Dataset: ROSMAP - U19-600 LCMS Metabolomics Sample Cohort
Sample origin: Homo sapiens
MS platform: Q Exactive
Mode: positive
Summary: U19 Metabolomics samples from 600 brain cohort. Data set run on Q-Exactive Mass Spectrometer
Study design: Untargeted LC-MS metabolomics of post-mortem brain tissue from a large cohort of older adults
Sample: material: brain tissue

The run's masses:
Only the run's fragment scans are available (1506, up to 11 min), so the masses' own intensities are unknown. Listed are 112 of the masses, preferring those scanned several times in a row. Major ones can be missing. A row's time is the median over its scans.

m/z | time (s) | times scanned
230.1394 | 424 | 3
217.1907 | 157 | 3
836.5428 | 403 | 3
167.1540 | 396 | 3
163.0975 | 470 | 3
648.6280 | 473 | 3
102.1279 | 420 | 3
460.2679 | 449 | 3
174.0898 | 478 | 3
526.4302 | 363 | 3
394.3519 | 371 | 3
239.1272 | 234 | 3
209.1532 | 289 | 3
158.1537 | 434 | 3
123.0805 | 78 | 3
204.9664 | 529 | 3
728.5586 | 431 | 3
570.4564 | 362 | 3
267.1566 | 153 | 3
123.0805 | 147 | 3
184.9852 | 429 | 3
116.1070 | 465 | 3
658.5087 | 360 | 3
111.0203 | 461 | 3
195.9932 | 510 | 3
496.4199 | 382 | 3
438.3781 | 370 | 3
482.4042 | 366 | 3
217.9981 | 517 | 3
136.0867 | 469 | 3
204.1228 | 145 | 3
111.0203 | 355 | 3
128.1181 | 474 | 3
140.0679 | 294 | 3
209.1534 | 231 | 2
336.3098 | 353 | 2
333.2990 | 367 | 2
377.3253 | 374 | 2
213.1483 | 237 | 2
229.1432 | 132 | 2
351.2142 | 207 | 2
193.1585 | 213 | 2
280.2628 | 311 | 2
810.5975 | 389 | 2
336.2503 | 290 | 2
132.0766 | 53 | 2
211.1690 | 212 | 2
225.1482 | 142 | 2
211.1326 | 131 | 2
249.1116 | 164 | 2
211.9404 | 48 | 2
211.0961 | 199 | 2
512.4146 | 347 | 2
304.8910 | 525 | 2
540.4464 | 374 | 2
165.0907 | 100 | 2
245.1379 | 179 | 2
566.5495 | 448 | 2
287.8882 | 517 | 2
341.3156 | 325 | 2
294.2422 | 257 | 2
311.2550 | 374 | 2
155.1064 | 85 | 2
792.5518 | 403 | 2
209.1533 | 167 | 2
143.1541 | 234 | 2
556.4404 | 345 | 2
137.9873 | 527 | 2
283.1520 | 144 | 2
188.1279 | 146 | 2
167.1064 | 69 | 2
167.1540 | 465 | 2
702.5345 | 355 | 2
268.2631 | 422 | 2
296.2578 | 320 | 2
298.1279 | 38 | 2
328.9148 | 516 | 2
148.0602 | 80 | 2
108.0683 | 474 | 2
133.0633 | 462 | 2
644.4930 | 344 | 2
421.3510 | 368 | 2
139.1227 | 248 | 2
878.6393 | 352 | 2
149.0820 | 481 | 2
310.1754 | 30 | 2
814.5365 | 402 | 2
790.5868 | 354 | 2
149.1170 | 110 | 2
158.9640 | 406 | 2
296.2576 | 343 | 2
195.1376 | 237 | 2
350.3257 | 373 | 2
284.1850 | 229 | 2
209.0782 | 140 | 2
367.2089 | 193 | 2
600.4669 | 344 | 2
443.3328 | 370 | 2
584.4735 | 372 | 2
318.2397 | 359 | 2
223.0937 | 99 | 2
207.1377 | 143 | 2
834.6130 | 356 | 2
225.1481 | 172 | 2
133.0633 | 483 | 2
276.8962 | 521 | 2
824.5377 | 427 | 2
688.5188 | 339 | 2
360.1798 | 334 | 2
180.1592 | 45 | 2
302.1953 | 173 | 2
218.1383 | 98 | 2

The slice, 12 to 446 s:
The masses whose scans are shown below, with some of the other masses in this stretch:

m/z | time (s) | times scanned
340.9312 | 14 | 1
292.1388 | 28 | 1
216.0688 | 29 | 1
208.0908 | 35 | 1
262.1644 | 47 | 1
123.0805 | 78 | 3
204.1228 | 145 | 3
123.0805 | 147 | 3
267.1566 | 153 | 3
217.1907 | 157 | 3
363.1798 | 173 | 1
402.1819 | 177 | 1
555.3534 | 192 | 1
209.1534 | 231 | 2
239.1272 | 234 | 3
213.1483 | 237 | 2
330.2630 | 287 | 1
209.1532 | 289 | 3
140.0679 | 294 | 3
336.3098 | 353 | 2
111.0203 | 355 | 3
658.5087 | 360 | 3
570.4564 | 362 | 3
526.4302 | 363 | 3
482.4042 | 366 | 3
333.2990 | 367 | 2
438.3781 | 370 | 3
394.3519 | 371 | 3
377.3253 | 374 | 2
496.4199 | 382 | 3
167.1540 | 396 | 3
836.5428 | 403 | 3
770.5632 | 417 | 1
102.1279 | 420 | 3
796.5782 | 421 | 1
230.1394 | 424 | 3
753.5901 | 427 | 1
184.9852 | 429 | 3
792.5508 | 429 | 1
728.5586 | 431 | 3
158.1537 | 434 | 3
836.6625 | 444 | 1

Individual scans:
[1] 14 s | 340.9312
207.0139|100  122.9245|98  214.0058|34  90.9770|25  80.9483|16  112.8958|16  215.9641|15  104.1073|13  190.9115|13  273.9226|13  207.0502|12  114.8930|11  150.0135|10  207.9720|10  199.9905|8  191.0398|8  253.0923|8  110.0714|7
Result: Fragments with one fitting formula: 110.0714 C5H8N3+, 104.1073 C5H14NO+.

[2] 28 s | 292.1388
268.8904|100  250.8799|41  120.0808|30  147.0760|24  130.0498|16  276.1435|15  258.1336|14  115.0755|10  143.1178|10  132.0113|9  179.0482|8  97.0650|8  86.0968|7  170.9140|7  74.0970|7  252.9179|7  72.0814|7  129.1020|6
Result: Tentative composition C12H22NO7+. This scan alone may not settle the call. Some main peaks are unassigned, so the spectrum may be mixed.

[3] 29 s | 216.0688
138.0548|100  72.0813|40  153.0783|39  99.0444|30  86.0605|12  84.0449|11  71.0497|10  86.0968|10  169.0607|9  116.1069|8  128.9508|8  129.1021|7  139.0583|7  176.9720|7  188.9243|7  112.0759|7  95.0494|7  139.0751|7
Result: Ion C9H14NO3S+, likely [M+H]+ of C9H13NO3S; structure open. Estimated probability 0.79.
Annotated peaks: 153.0783: C8H11NO2+• | 139.0751: C8H11O2+ loss of CH3NOS | 138.0548: C7H8NO2+ loss of C2H6OS | 116.1069: C6H14NO+ loss of C3O2S | 112.0759: C6H10NO+ | 99.0444: C5H7O2+ | 95.0494: C6H7O+ | 86.0968: C5H12N+ | 86.0605: C4H8NO+ | 84.0449: C4H6NO+ | 72.0813: C4H10N+ | 71.0497: C4H7O+

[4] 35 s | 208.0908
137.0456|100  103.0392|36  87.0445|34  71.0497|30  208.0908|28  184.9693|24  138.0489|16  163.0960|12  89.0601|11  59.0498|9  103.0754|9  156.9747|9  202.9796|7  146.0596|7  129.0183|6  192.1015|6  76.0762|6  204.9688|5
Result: Ion C9H11N4O2+, likely [M+H]+ of C9H10N4O2; structure open. Estimated probability 0.88. Class: Imidazopyrimidines. The selected precursor is its M+1 isotope peak.

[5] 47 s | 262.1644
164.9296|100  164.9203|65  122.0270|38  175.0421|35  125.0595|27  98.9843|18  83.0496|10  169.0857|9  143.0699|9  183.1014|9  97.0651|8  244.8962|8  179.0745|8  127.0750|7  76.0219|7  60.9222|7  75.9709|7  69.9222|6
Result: Tentative composition C12H24NO5+. This scan alone may not settle the call. Some main peaks are unassigned, so the spectrum may be mixed.

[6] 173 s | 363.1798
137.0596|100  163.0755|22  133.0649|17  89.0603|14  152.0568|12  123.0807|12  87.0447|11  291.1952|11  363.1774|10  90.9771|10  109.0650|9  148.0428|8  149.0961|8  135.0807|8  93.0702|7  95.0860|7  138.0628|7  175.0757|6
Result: Likely Secoisolariciresinol, COc1cc(CC(CO)C(CO)Cc2ccc(O)c(OC)c2)ccc1O (C20H26O6, [M+H]+). Estimated probability 0.80.
Ranked candidates for C20H26O6 [M+H]+: Secoisolariciresinol, COc1cc(CC(CO)C(CO)Cc2ccc(O)c(OC)c2)ccc1O, p=0.80 | Tetrahydrodehydrodiconiferyl alcohol, COc1cc(CC(CO)c2cc(CCCO)cc(OC)c2O)ccc1O, p=0.04 | not listed, p=0.16
Annotated peaks: 363.1774: precursor | 291.1952: C18H27O3+ loss of C2O3 | 175.0757: C11H11O2+ | 163.0755: C10H11O2+ | 149.0961: C10H13O+ | 137.0596: C8H9O2+ (*Cc1ccc(O)c(OC)c1) | 135.0807: C9H11O+ | 133.0649: C9H9O+ | 123.0807: C8H11O+ | 109.0650: C7H9O+ | 95.0860: C7H11+ | 93.0702: C7H9+ | 89.0603: C4H9O2+ | 87.0447: C4H7O2+

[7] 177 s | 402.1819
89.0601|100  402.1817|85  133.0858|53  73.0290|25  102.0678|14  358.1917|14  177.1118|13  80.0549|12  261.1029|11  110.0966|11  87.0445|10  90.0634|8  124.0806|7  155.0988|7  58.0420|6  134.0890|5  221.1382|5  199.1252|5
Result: Tentatively moxifloxacin, COc1c(N2CC3CCCNC3C2)c(F)cc2c(=O)c(C(=O)O)cn(C3CC3)c12 (C21H24FN3O4, [M+H]+). Estimated probability 0.56. Class: Quinolines and derivatives. Another ion of the same compound would help confirm this.
Annotated peaks: 402.1817: precursor | 358.1917: C20H25FN3O2+ loss of CO2 | 261.1029: C14H14FN2O2+ | 199.1252: C10H16FN2O+ | 155.0988: C8H12FN2+ | 110.0966: C7H12N+ | 87.0445: C4H7O2+ | 73.0290: C3H5O2+

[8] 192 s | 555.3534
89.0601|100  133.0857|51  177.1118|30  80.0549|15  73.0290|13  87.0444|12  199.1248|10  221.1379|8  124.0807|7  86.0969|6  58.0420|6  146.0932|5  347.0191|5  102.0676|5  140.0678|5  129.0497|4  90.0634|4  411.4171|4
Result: Fragments with one fitting formula: 133.0857 C6H13O3+, 89.0601 C4H9O2+, 87.0444 C4H7O2+, 86.0969 C5H12N+.

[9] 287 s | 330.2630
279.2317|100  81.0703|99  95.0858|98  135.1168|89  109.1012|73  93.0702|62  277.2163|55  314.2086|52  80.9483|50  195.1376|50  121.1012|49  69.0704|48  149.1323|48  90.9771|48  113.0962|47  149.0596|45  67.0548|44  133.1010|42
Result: The ion is C18H36NO4+. Estimated probability 1.00.
Annotated peaks: 277.2163: C18H29O2+ loss of 2 H2O + NH3 | 149.1323: C11H17+ | 149.0596: C9H9O2+ | 135.1168: C10H15+ | 133.1010: C10H13+ | 121.1012: C9H13+ | 113.0962: C7H13O+ | 109.1012: C8H13+ | 95.0858: C7H11+ | 93.0702: C7H9+ | 81.0703: C6H9+ | 69.0704: C5H9+ | 67.0548: C5H7+

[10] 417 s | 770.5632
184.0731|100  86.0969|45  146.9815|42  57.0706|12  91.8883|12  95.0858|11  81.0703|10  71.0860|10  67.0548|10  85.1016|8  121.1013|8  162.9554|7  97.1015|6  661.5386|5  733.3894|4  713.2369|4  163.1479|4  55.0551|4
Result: Fragments with one fitting formula: 121.1013 C9H13+, 97.1015 C7H13+, 95.0858 C7H11+, 86.0969 C5H12N+, 85.1016 C6H13+, 81.0703 C6H9+, 71.0860 C5H11+.

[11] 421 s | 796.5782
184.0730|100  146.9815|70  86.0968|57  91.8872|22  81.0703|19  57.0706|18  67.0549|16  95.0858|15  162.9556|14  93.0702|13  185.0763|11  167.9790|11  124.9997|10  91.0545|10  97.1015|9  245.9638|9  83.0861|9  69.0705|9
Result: Fragments with one fitting formula: 97.1015 C7H13+, 95.0858 C7H11+, 93.0702 C7H9+, 91.0545 C7H7+, 86.0968 C5H12N+, 81.0703 C6H9+.

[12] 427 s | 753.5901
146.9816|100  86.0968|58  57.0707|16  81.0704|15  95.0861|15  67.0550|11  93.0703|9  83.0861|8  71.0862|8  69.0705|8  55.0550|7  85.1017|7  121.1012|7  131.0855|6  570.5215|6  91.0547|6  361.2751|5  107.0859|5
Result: Tentatively the lipid SM 36:1;O2 (C41H83N2O6P, [M+Na]+). Estimated probability 0.53.
Annotated peaks: 570.5215: C36H69NNaO2+ | 146.9816: C2H5NaO4P+ | 131.0855: C10H11+ | 121.1012: C9H13+ | 107.0859: C8H11+ | 95.0861: C7H11+ | 93.0703: C7H9+ | 91.0547: C7H7+ | 86.0968: C5H12N+ | 85.1017: C6H13+ | 83.0861: C6H11+ | 81.0704: C6H9+ | 71.0862: C5H11+ | 69.0705: C5H9+ | 67.0550: C5H7+ | 57.0707: C4H9+ | 55.0550: C4H7+

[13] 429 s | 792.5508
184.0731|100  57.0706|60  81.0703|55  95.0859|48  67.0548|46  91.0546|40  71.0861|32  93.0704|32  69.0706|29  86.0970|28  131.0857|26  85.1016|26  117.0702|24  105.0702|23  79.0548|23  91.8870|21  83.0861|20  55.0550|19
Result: Likely the lipid PE 40:6 (C45H78NO8P, [M+H]+). Estimated probability 0.89.
Annotated peaks: 184.0731: C5H15NO4P+ | 131.0857: C10H11+ | 117.0702: C9H9+ | 105.0702: C8H9+ | 95.0859: C7H11+ | 93.0704: C7H9+ | 91.0546: C7H7+ | 86.0970: C5H12N+ | 85.1016: C6H13+ | 83.0861: C6H11+ | 81.0703: C6H9+ | 79.0548: C6H7+ | 71.0861: C5H11+ | 69.0706: C5H9+ | 67.0548: C5H7+ | 57.0706: C4H9+ | 55.0550: C4H7+

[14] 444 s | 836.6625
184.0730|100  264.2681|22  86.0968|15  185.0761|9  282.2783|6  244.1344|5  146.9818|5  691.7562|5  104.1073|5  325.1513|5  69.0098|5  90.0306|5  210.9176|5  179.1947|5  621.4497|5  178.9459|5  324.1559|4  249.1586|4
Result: Fragments with one fitting formula: 104.1073 C5H14NO+, 86.0968 C5H12N+.

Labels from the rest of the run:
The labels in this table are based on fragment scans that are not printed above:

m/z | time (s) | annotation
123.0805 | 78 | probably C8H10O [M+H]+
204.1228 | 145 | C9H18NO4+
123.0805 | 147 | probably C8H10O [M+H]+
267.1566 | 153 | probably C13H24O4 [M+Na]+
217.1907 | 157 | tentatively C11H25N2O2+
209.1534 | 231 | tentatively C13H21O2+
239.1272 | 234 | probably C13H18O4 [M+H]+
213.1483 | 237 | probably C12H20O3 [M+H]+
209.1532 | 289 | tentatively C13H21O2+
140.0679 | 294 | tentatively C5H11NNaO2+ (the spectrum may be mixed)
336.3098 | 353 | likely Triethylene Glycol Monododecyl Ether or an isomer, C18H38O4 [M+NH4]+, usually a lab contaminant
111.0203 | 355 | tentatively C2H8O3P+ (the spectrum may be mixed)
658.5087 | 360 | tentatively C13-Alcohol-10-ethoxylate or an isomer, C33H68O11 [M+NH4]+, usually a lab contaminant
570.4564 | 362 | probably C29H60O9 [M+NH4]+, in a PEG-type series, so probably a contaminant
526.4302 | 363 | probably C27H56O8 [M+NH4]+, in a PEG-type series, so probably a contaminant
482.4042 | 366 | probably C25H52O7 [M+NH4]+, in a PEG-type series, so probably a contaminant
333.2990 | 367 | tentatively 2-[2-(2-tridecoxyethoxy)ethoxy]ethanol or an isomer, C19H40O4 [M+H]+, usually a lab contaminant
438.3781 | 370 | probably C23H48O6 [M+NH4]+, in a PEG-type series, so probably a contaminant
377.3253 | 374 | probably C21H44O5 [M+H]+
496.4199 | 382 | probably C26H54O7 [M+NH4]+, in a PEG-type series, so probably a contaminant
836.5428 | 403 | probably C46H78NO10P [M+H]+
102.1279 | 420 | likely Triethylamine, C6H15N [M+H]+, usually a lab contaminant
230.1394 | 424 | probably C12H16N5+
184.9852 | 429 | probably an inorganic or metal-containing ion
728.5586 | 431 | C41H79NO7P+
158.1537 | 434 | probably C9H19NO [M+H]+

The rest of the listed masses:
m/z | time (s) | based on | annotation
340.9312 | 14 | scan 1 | unassigned
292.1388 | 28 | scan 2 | tentatively C12H22NO7+ (the spectrum may be mixed)
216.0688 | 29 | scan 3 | probably C9H13NO3S [M+H]+
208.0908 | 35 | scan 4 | perhaps an isotope peak of C9H11N4O2+
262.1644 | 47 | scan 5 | tentatively C12H24NO5+ (the spectrum may be mixed)
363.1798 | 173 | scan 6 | likely Secoisolariciresinol, C20H26O6 [M+H]+
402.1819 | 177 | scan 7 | tentatively moxifloxacin, C21H24FN3O4 [M+H]+
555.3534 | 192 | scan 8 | unassigned
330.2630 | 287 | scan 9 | C18H36NO4+
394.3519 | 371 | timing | probably [M+NH4]+ of the molecule that gives 377.3253 (C21H44O5)
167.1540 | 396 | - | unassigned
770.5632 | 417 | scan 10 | unassigned
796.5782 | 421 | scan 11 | unassigned
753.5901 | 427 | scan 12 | tentatively SM 36:1;O2, C41H83N2O6P [M+Na]+
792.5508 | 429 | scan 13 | likely PE 40:6, C45H78NO8P [M+H]+
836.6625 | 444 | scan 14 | unassigned

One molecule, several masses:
- At 374 s, 2 masses probably come from one molecule, C21H44O5: 377.3253 [M+H]+ and 394.3519 [M+NH4]+.